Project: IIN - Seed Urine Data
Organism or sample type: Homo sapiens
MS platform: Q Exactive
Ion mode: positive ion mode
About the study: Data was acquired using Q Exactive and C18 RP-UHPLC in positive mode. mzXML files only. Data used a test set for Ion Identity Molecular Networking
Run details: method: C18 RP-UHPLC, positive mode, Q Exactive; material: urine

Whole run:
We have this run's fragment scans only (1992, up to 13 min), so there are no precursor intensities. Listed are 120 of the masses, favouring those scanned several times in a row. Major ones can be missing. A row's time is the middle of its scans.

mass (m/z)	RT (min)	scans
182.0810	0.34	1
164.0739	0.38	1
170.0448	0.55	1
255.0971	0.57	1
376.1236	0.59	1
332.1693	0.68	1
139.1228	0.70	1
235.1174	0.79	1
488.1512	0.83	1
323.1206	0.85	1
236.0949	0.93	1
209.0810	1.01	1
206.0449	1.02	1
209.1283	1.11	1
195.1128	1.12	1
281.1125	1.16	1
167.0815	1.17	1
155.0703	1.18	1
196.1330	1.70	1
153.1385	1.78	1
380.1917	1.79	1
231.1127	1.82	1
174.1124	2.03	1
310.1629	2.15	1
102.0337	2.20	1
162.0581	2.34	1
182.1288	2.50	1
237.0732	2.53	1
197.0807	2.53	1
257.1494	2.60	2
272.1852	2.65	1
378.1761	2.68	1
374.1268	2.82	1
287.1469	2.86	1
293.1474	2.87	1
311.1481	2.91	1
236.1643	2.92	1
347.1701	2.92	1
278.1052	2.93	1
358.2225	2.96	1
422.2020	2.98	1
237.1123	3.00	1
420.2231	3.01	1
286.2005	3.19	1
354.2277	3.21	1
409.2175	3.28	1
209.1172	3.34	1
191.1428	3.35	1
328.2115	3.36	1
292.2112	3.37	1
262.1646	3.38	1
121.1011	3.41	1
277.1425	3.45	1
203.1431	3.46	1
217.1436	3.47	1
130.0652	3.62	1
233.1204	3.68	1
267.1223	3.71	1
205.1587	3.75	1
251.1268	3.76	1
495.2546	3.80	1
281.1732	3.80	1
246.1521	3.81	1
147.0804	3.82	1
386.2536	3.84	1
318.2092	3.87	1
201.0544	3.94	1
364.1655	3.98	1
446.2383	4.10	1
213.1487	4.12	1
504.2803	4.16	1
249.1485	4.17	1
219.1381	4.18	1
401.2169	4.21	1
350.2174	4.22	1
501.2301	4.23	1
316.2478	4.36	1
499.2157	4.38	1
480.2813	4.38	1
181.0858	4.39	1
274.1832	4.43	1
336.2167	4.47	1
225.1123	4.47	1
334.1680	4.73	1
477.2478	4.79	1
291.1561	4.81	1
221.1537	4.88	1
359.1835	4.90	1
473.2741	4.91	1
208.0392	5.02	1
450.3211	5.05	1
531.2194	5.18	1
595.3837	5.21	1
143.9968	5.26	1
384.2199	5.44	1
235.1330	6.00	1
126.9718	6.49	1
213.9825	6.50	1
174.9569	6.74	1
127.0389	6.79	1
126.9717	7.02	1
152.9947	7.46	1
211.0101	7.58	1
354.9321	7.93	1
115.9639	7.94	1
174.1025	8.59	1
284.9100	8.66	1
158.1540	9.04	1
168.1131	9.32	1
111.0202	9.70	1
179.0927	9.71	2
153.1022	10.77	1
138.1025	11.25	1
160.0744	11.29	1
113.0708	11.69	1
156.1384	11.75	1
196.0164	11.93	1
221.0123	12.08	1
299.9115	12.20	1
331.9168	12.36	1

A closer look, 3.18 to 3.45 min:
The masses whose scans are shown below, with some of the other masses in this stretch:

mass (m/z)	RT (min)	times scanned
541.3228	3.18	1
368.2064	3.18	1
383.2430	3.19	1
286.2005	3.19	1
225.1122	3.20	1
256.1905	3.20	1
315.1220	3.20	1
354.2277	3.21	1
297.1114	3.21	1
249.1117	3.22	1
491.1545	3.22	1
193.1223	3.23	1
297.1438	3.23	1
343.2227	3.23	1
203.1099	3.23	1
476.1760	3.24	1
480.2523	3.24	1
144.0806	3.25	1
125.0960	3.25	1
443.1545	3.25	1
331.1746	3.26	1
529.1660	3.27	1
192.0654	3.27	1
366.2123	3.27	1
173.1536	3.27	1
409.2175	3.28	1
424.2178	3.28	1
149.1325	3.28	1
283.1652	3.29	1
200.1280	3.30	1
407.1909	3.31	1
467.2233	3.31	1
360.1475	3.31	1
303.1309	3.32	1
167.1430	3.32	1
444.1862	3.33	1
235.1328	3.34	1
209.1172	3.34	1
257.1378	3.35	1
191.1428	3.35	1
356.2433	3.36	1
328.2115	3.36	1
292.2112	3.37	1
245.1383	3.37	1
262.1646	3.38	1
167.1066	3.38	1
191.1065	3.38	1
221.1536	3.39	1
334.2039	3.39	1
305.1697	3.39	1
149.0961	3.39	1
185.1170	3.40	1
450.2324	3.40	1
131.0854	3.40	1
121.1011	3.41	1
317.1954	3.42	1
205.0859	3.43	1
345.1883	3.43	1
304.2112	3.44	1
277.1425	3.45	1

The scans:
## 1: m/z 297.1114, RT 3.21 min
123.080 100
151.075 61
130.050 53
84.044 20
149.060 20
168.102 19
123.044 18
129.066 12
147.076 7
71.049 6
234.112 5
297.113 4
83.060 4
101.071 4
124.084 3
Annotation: Tentative formulas, best first: C10H21N2O6S+, score 0.63. Top candidate: [M+H]+ of C10H20N2O6S. If C10H21N2O6S+: peaks explained: 168.102 C9H14NO2+, 151.075 C9H11O2+, 149.060 C9H9O2+, 147.076 C5H11N2O3+, 130.050 C5H8NO3+, 129.066 C5H9N2O2+, 123.080 C8H11O+, 123.044 C7H7O2+, 84.044 C4H6NO+, 83.060 C4H7N2+, 71.049 C4H7O+. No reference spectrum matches.

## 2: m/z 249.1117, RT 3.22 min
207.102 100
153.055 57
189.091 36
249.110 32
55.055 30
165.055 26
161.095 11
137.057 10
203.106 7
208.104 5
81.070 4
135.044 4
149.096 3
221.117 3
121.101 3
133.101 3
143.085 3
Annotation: The ion is C14H17O4+.
Peak formulas, by exact mass:
  55.055: C4H7+
  81.070: C6H9+
  153.055: C8H9O3+ (loss of C6H8O)
  161.095: C11H13O+ (loss of C3H4O3)
  165.055: C9H9O3+ (loss of C5H8O)
  189.091: C12H13O2+ (loss of C2H4O2)
  203.106: C13H15O2+ (loss of CH2O2)
  207.102: C12H15O3+ (loss of C2H2O)
  249.110: C14H17O4+ precursor

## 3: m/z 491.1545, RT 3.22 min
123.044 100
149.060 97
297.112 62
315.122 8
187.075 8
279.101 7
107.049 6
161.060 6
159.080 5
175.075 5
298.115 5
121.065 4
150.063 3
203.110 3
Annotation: Ion formula probably C24H27O11+.
Peak formulas, by exact mass:
  107.049: C7H7O+
  121.065: C8H9O+
  123.044: C7H7O2+
  149.060: C9H9O2+
  159.080: C11H11O+
  161.060: C10H9O2+
  175.075: C11H11O2+
  187.075: C12H11O2+
  279.101: C18H15O3+
  297.112: C18H17O4+
  315.122: C18H19O5+

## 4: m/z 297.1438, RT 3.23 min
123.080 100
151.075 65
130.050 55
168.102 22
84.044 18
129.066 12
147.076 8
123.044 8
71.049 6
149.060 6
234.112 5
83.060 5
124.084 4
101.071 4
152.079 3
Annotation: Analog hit: a known compound | NC(=O)CCC(NC(=O)CCc1ccccc1)C(=O)O | [M+H]+ | delta +18.0106 | +H2O. (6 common, 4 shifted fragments) That gives C14H21N2O5+. Probably water added: a hydrated form, or a less dehydrated ion of the same compound; the site is not known. Treat the relationship as a lead only.
Peak formulas, by exact mass:
  83.060: C4H7N2+
  84.044: C4H6NO+
  101.071: C4H9N2O+
  123.080: C8H11O+
  129.066: C5H9N2O2+
  130.050: C5H8NO3+
  147.076: C5H11N2O3+
  151.075: C9H11O2+
  168.102: C9H14NO2+

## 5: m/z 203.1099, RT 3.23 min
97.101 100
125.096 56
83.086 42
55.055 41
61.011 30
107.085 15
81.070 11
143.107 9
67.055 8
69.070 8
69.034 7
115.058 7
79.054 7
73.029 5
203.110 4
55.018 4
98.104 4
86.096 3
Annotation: The ion is C10H19O2S+.
Peak formulas, by exact mass:
  55.055: C4H7+
  61.011: C2H5S+
  67.055: C5H7+
  69.034: C4H5O+
  69.070: C5H9+
  73.029: C3H5O2+
  79.054: C6H7+
  81.070: C6H9+
  83.086: C6H11+
  97.101: C7H13+
  107.085: C8H11+
  115.058: C6H11S+ (loss of C4H8O2)
  125.096: C8H13O+ (loss of C2H6OS)
  143.107: C8H15O2+ (loss of C2H4S)
  203.110: C10H19O2S+ precursor

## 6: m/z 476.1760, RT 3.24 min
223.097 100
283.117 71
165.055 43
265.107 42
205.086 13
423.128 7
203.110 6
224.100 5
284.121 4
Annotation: C20H30NO12+; most likely C20H26O12 as [M+NH4]+. No structure assigned.
Peak formulas, by exact mass:
  165.055: C9H9O3+
  205.086: C12H13O3+
  223.097: C12H15O4+
  265.107: C14H17O5+
  283.117: C14H19O6+
  423.128: C20H23O10+ (loss of 2 H2O + NH3)

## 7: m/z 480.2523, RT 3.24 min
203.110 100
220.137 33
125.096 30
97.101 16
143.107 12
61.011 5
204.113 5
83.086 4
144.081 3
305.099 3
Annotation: Ion formula probably C24H38N3O5S+.
Peak formulas, by exact mass:
  61.011: C2H5S+
  83.086: C6H11+
  97.101: C7H13+
  125.096: C8H13O+
  143.107: C8H15O2+
  203.110: C10H19O2S+
  220.137: C10H22NO2S+

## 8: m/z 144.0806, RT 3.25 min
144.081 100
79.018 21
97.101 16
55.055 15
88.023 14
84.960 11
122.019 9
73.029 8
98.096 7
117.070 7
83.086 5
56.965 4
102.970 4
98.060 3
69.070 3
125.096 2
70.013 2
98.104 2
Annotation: Ion formula probably C10H10N+. May be an in-source fragment.

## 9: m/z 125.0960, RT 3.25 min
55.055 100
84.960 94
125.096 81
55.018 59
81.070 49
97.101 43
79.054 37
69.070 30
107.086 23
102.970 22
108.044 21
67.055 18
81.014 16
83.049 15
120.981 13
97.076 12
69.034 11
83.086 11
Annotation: The ion is C8H13O+.
Peak formulas, by exact mass:
  55.018: C3H3O+ (loss of C5H10)
  55.055: C4H7+ (loss of C4H6O)
  67.055: C5H7+ (loss of C3H6O)
  69.034: C4H5O+ (loss of C4H8)
  69.070: C5H9+ (loss of C3H4O)
  79.054: C6H7+ (loss of C2H6O)
  81.070: C6H9+ (loss of C2H4O)
  83.049: C5H7O+ (loss of C3H6)
  83.086: C6H11+ (loss of C2H2O)
  97.101: C7H13+ (loss of CO)
  107.086: C8H11+ (loss of H2O)
  125.096: C8H13O+ precursor

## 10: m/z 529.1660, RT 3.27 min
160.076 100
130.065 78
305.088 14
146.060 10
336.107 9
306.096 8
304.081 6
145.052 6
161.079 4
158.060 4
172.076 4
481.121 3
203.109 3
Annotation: Tentative formulas, best first: C22H29N2O13+, score 0.54. Top candidate: [M+H]+ of C22H28N2O13. If C22H29N2O13+: fragment formulas: 336.107 C16H18NO7+, 304.081 C15H14NO6+, 160.076 C10H10NO+, 146.060 C9H8NO+, 130.065 C9H8N+. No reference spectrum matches.

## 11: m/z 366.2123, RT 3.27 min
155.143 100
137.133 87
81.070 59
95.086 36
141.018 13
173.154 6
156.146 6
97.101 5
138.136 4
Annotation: C16H32NO8+; most likely C16H28O8 as [M+NH4]+. No structure assigned.
Peak formulas, by exact mass:
  81.070: C6H9+
  95.086: C7H11+
  97.101: C7H13+
  137.133: C10H17+
  141.018: C6H5O4+
  155.143: C10H19O+
  173.154: C10H21O2+

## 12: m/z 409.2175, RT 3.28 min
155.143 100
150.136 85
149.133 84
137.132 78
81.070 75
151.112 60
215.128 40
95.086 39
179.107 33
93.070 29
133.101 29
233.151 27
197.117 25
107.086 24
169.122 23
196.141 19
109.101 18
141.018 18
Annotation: Ion formula probably C17H33N2O9+. Another ion of the same compound would help confirm this.
Peak formulas, by exact mass:
  81.070: C6H9+
  93.070: C7H9+
  95.086: C7H11+
  107.086: C8H11+
  109.101: C8H13+
  133.101: C10H13+
  137.132: C10H17+
  141.018: C6H5O4+
  149.133: C11H17+
  151.112: C10H15O+
  155.143: C10H19O+
  169.122: C10H17O2+
  179.107: C11H15O2+
  197.117: C11H17O3+
  215.128: C11H19O4+

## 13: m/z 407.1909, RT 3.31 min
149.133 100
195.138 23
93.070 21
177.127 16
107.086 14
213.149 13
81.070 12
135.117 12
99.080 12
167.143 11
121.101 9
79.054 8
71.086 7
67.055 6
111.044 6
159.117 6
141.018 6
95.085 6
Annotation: The ion is C18H31O10+.
Peak formulas, by exact mass:
  67.055: C5H7+
  71.086: C5H11+
  79.054: C6H7+
  81.070: C6H9+
  93.070: C7H9+
  95.085: C7H11+
  99.080: C6H11O+
  107.086: C8H11+
  111.044: C6H7O2+
  121.101: C9H13+
  135.117: C10H15+
  141.018: C6H5O4+
  149.133: C11H17+
  159.117: C12H15+
  167.143: C11H19O+
  177.127: C12H17O+
  195.138: C12H19O2+
  213.149: C12H21O3+

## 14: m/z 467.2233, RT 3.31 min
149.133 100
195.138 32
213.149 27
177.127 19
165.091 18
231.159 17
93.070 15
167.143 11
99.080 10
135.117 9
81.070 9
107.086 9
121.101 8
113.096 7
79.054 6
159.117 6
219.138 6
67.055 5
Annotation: Ion formula probably C19H35N2O11+.
Peak formulas, by exact mass:
  67.055: C5H7+
  79.054: C6H7+
  81.070: C6H9+
  93.070: C7H9+
  99.080: C6H11O+
  107.086: C8H11+
  113.096: C7H13O+
  121.101: C9H13+
  135.117: C10H15+
  149.133: C11H17+
  159.117: C12H15+
  165.091: C10H13O2+
  167.143: C11H19O+
  177.127: C12H17O+
  195.138: C12H19O2+
  213.149: C12H21O3+
  219.138: C14H19O2+
  231.159: C12H23O4+

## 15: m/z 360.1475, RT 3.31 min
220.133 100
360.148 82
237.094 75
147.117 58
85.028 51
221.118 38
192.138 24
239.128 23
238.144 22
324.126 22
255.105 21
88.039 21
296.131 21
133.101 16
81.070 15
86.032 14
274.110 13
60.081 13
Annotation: C16H26NO6S+; most likely C16H25NO6S as [M+H]+. No structure assigned.
Peak formulas, by exact mass:
  60.081: C3H10N+
  81.070: C6H9+
  85.028: C4H5O2+
  88.039: C3H6NO2+
  133.101: C10H13+
  147.117: C11H15+
  192.138: C12H18NO+
  220.133: C13H18NO2+
  221.118: C13H17O3+
  237.094: C13H17O2S+
  238.144: C13H20NO3+
  239.128: C13H19O4+
  255.105: C13H19O3S+
  274.110: C12H20NO4S+ (loss of C4H6O2)
  296.131: C15H22NO3S+ (loss of CH2O2 + H2O)
  324.126: C16H22NO4S+ (loss of 2 H2O)
  360.148: C16H26NO6S+ precursor

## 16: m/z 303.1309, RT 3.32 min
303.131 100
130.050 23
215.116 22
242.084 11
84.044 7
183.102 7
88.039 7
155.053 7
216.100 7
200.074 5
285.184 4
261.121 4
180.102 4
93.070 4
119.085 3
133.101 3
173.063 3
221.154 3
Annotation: Ion formula probably C14H20N2NaO4+. Another ion of the same compound would help confirm this.
Peak formulas, by exact mass:
  84.044: C4H6NO+
  88.039: C3H6NO2+
  93.070: C7H9+
  119.085: C9H11+
  130.050: C5H8NO3+
  133.101: C10H13+
  180.102: C10H14NO2+
  183.102: C10H15O3+
  215.116: C11H16N2NaO+ (loss of C3H4O3)
  216.100: C11H15NNaO2+ (loss of C3H5NO2)
  261.121: C12H18N2NaO3+ (loss of C2H2O)
  303.131: C14H20N2NaO4+ precursor

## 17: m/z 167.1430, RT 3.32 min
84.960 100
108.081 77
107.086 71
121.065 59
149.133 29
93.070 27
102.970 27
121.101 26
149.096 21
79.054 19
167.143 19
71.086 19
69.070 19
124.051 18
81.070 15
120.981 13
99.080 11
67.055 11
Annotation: The ion is C11H19O+.

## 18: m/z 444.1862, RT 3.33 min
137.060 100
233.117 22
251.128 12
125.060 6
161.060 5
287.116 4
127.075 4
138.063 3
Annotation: C20H30NO10+; most likely C20H26O10 as [M+NH4]+. No structure assigned. Class: Organooxygen compounds.
Peak formulas, by exact mass:
  125.060: C7H9O2+
  137.060: C8H9O2+
  161.060: C10H9O2+
  233.117: C14H17O3+
  251.128: C14H19O4+

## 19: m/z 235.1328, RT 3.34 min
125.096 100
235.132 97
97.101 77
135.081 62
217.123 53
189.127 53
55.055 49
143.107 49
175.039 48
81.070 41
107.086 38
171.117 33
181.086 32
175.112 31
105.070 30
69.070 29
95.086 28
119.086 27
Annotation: The ion is C14H19O3+.
Peak formulas, by exact mass:
  55.055: C4H7+
  69.070: C5H9+
  81.070: C6H9+
  95.086: C7H11+
  97.101: C7H13+
  105.070: C8H9+
  107.086: C8H11+
  119.086: C9H11+
  125.096: C8H13O+
  135.081: C9H11O+
  143.107: C8H15O2+ (loss of C6H4O)
  171.117: C13H15+ (loss of CH2O2 + H2O)
  175.112: C12H15O+ (loss of C2H4O2)
  181.086: C10H13O3+ (loss of C4H6)
  189.127: C13H17O+ (loss of CH2O2)
  217.123: C14H17O2+ (loss of H2O)
  235.132: C14H19O3+ precursor

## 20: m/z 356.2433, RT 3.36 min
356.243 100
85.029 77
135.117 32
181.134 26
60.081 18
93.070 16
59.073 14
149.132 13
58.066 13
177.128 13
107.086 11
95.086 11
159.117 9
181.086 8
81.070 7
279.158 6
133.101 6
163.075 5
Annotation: CAR 12:2;O, C19H33NO5, [M+H]+; acylcarnitine by its class-specific fragments.
Peak formulas, by exact mass:
  58.066: C3H8N+
  60.081: C3H10N+
  81.070: C6H9+
  85.029: C4H5O2+
  93.070: C7H9+
  95.086: C7H11+
  107.086: C8H11+
  133.101: C10H13+
  135.117: C10H15+
  149.132: C11H17+
  159.117: C12H15+
  163.075: C10H11O2+
  177.128: C12H17O+
  181.086: C10H13O3+
  279.158: C16H23O4+
  356.243: C19H34NO5+ precursor

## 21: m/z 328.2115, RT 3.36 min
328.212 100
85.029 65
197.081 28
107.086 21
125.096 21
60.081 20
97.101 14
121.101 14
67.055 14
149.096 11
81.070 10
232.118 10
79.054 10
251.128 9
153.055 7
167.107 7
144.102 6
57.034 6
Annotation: [M+H]+ of CAR 10:2;O, C17H29NO5 (rule-based lipid annotation).
Peak formulas, by exact mass:
  57.034: C3H5O+
  60.081: C3H10N+
  67.055: C5H7+
  79.054: C6H7+
  81.070: C6H9+
  85.029: C4H5O2+
  97.101: C7H13+
  107.086: C8H11+
  121.101: C9H13+
  125.096: C8H13O+
  144.102: C7H14NO2+
  149.096: C10H13O+
  153.055: C8H9O3+
  167.107: C10H15O2+
  197.081: C10H13O4+
  232.118: C10H18NO5+ (loss of C7H12)
  251.128: C14H19O4+
  328.212: C17H30NO5+ precursor

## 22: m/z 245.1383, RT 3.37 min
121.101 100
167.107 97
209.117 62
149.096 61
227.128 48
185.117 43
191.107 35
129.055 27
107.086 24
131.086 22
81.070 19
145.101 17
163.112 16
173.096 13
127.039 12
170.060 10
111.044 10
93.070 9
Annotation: The ion is C12H21O5+.
Peak formulas, by exact mass:
  81.070: C6H9+
  93.070: C7H9+
  107.086: C8H11+
  111.044: C6H7O2+
  121.101: C9H13+
  127.039: C6H7O3+
  129.055: C6H9O3+
  131.086: C10H11+
  145.101: C11H13+
  149.096: C10H13O+
  163.112: C11H15O+
  167.107: C10H15O2+ (loss of C2H6O3)
  173.096: C12H13O+
  185.117: C10H17O3+ (loss of C2H4O2)
  191.107: C12H15O2+ (loss of 3 H2O)
  209.117: C12H17O3+ (loss of 2 H2O)
  227.128: C12H19O4+ (loss of H2O)

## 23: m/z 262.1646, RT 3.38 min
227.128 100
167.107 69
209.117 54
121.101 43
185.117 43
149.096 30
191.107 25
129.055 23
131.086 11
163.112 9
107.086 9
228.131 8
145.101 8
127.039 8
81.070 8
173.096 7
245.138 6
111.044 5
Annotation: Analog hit: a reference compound | CCCCCCC(C(=O)O)C(O)CC(=O)O | [M+NH4]+ | delta +12.0000 | +C. (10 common, 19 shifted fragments) That gives C12H20O5 ([M+NH4]+). Treat the relationship as a lead only.
Peak formulas, by exact mass:
  81.070: C6H9+
  107.086: C8H11+
  111.044: C6H7O2+
  121.101: C9H13+
  131.086: C10H11+
  145.101: C11H13+
  149.096: C10H13O+
  163.112: C11H15O+
  167.107: C10H15O2+
  185.117: C10H17O3+ (loss of C2H7NO2)
  191.107: C12H15O2+
  209.117: C12H17O3+ (loss of 2 H2O + NH3)
  227.128: C12H19O4+ (loss of H2O + NH3)

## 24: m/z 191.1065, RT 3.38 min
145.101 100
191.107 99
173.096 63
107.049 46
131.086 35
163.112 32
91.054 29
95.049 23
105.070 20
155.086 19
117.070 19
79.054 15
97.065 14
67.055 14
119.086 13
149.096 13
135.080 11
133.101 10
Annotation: The ion is C12H15O2+. May be an in-source fragment.
Peak formulas, by exact mass:
  67.055: C5H7+
  79.054: C6H7+
  91.054: C7H7+
  95.049: C6H7O+ (loss of C6H8O)
  97.065: C6H9O+ (loss of C6H6O)
  105.070: C8H9+ (loss of C4H6O2)
  107.049: C7H7O+ (loss of C5H8O)
  117.070: C9H9+ (loss of C3H6O2)
  119.086: C9H11+ (loss of C3H4O2)
  131.086: C10H11+ (loss of C2H4O2)
  133.101: C10H13+ (loss of C2H2O2)
  135.080: C9H11O+ (loss of C3H4O)
  145.101: C11H13+ (loss of CH2O2)
  149.096: C10H13O+ (loss of C2H2O)
  155.086: C12H11+ (loss of 2 H2O)
  163.112: C11H15O+ (loss of CO)
  173.096: C12H13O+ (loss of H2O)
  191.107: C12H15O2+ precursor

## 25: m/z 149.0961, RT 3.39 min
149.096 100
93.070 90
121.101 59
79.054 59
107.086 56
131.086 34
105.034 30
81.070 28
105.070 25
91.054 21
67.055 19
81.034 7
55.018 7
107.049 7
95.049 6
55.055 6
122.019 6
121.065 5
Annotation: The ion is C10H13O+.
Peak formulas, by exact mass:
  55.018: C3H3O+ (loss of C7H10)
  55.055: C4H7+ (loss of C6H6O)
  67.055: C5H7+ (loss of C5H6O)
  79.054: C6H7+ (loss of C4H6O)
  81.034: C5H5O+ (loss of C5H8)
  81.070: C6H9+ (loss of C4H4O)
  91.054: C7H7+ (loss of C3H6O)
  93.070: C7H9+ (loss of C3H4O)
  95.049: C6H7O+ (loss of C4H6)
  105.034: C7H5O+ (loss of C3H8)
  105.070: C8H9+ (loss of C2H4O)
  107.049: C7H7O+ (loss of C3H6)
  107.086: C8H11+ (loss of C2H2O)
  121.065: C8H9O+ (loss of C2H4)
  121.101: C9H13+ (loss of CO)
  131.086: C10H11+ (loss of H2O)
  149.096: C10H13O+ precursor

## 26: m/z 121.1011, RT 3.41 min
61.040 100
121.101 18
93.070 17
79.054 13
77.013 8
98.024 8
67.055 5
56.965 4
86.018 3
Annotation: Ion formula probably C9H13+. Much of the strong signal is not assigned to this ion.

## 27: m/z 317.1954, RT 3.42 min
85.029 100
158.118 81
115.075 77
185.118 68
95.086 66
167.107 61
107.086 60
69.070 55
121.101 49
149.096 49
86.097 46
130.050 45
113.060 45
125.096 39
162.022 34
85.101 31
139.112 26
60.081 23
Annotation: Low-mass fragments fit 158.118 C8H16NO2+, 149.096 C10H13O+, 139.112 C9H15O+, 125.096 C8H13O+, 121.101 C9H13+, 115.075 C6H11O2+, 113.060 C6H9O2+, 107.086 C8H11+, 95.086 C7H11+, 86.097 C5H12N+, 85.101 C6H13+, 85.029 C4H5O2+, 69.070 C5H9+, 60.081 C3H10N+. Possible markers: 86.097 (leucine or isoleucine immonium), 85.029 (the acylcarnitine marker). Formula: undetermined. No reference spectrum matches.

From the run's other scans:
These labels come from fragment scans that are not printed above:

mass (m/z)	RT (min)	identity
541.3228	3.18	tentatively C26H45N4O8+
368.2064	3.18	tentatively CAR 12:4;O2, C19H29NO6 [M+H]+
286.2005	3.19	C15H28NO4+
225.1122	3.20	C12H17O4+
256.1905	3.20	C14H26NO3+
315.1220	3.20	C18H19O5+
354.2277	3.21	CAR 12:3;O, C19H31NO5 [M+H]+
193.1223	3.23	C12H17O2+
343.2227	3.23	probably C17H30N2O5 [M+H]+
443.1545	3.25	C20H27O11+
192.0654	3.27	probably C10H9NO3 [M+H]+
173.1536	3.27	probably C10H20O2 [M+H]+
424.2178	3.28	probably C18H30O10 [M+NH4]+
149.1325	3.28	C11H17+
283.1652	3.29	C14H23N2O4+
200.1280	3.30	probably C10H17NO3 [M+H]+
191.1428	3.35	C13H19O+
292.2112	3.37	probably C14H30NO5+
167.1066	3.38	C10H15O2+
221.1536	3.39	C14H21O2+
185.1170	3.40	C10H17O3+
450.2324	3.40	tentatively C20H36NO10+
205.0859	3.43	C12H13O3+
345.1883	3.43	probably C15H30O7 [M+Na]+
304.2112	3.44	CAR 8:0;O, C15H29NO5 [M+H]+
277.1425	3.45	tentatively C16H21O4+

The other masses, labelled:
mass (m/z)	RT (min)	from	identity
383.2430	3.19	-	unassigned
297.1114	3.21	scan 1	unassigned
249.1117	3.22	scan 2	C14H17O4+
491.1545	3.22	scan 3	tentatively C24H27O11+
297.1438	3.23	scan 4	C14H21N2O5+
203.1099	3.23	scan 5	C10H19O2S+
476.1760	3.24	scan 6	probably C20H26O12 [M+NH4]+
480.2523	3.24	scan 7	tentatively C24H38N3O5S+
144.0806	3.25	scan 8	tentatively C10H10N+
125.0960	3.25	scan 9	C8H13O+
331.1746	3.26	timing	probably [M+H-H2O]+ of the molecule that gives 366.2123 (C16H28O8)
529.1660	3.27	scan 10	unassigned
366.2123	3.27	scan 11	probably C16H28O8 [M+NH4]+
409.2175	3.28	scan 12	tentatively C17H33N2O9+
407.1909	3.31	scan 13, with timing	probably [M+H]+ of the molecule that gives 424.2178 (C18H30O10)
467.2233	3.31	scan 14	tentatively C19H35N2O11+
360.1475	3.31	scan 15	probably C16H25NO6S [M+H]+
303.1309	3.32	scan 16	tentatively C14H20N2NaO4+
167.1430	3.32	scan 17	probably C11H19O+
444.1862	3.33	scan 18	probably C20H26O10 [M+NH4]+
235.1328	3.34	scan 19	C14H19O3+
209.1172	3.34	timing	probably [M+H-2H2O]+ of the molecule that gives 262.1646 (C12H20O5)
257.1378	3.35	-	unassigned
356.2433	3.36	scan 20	CAR 12:2;O, C19H33NO5 [M+H]+
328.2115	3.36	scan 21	CAR 10:2;O, C17H29NO5 [M+H]+
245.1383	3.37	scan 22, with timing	probably [M+H]+ of the molecule that gives 262.1646 (C12H20O5)
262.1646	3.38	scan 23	probably C12H20O5 [M+NH4]+
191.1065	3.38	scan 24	C12H15O2+
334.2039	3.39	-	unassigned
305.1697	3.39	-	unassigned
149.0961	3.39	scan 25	C10H13O+
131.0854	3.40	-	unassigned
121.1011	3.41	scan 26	tentatively C9H13+ (the spectrum may be mixed)
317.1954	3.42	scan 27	unassigned

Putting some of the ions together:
- At 3.27 min, 2 masses probably come from one molecule, C16H28O8: 366.2123 [M+NH4]+ and 331.1746 [M+H-H2O]+.
- At 3.28 min, 2 masses probably come from one molecule, C18H30O10: 424.2178 [M+NH4]+ and 407.1909 [M+H]+.
- At 3.38 min, 3 masses probably come from one molecule, C12H20O5: 262.1646 [M+NH4]+, 245.1383 [M+H]+ and 209.1172 [M+H-2H2O]+.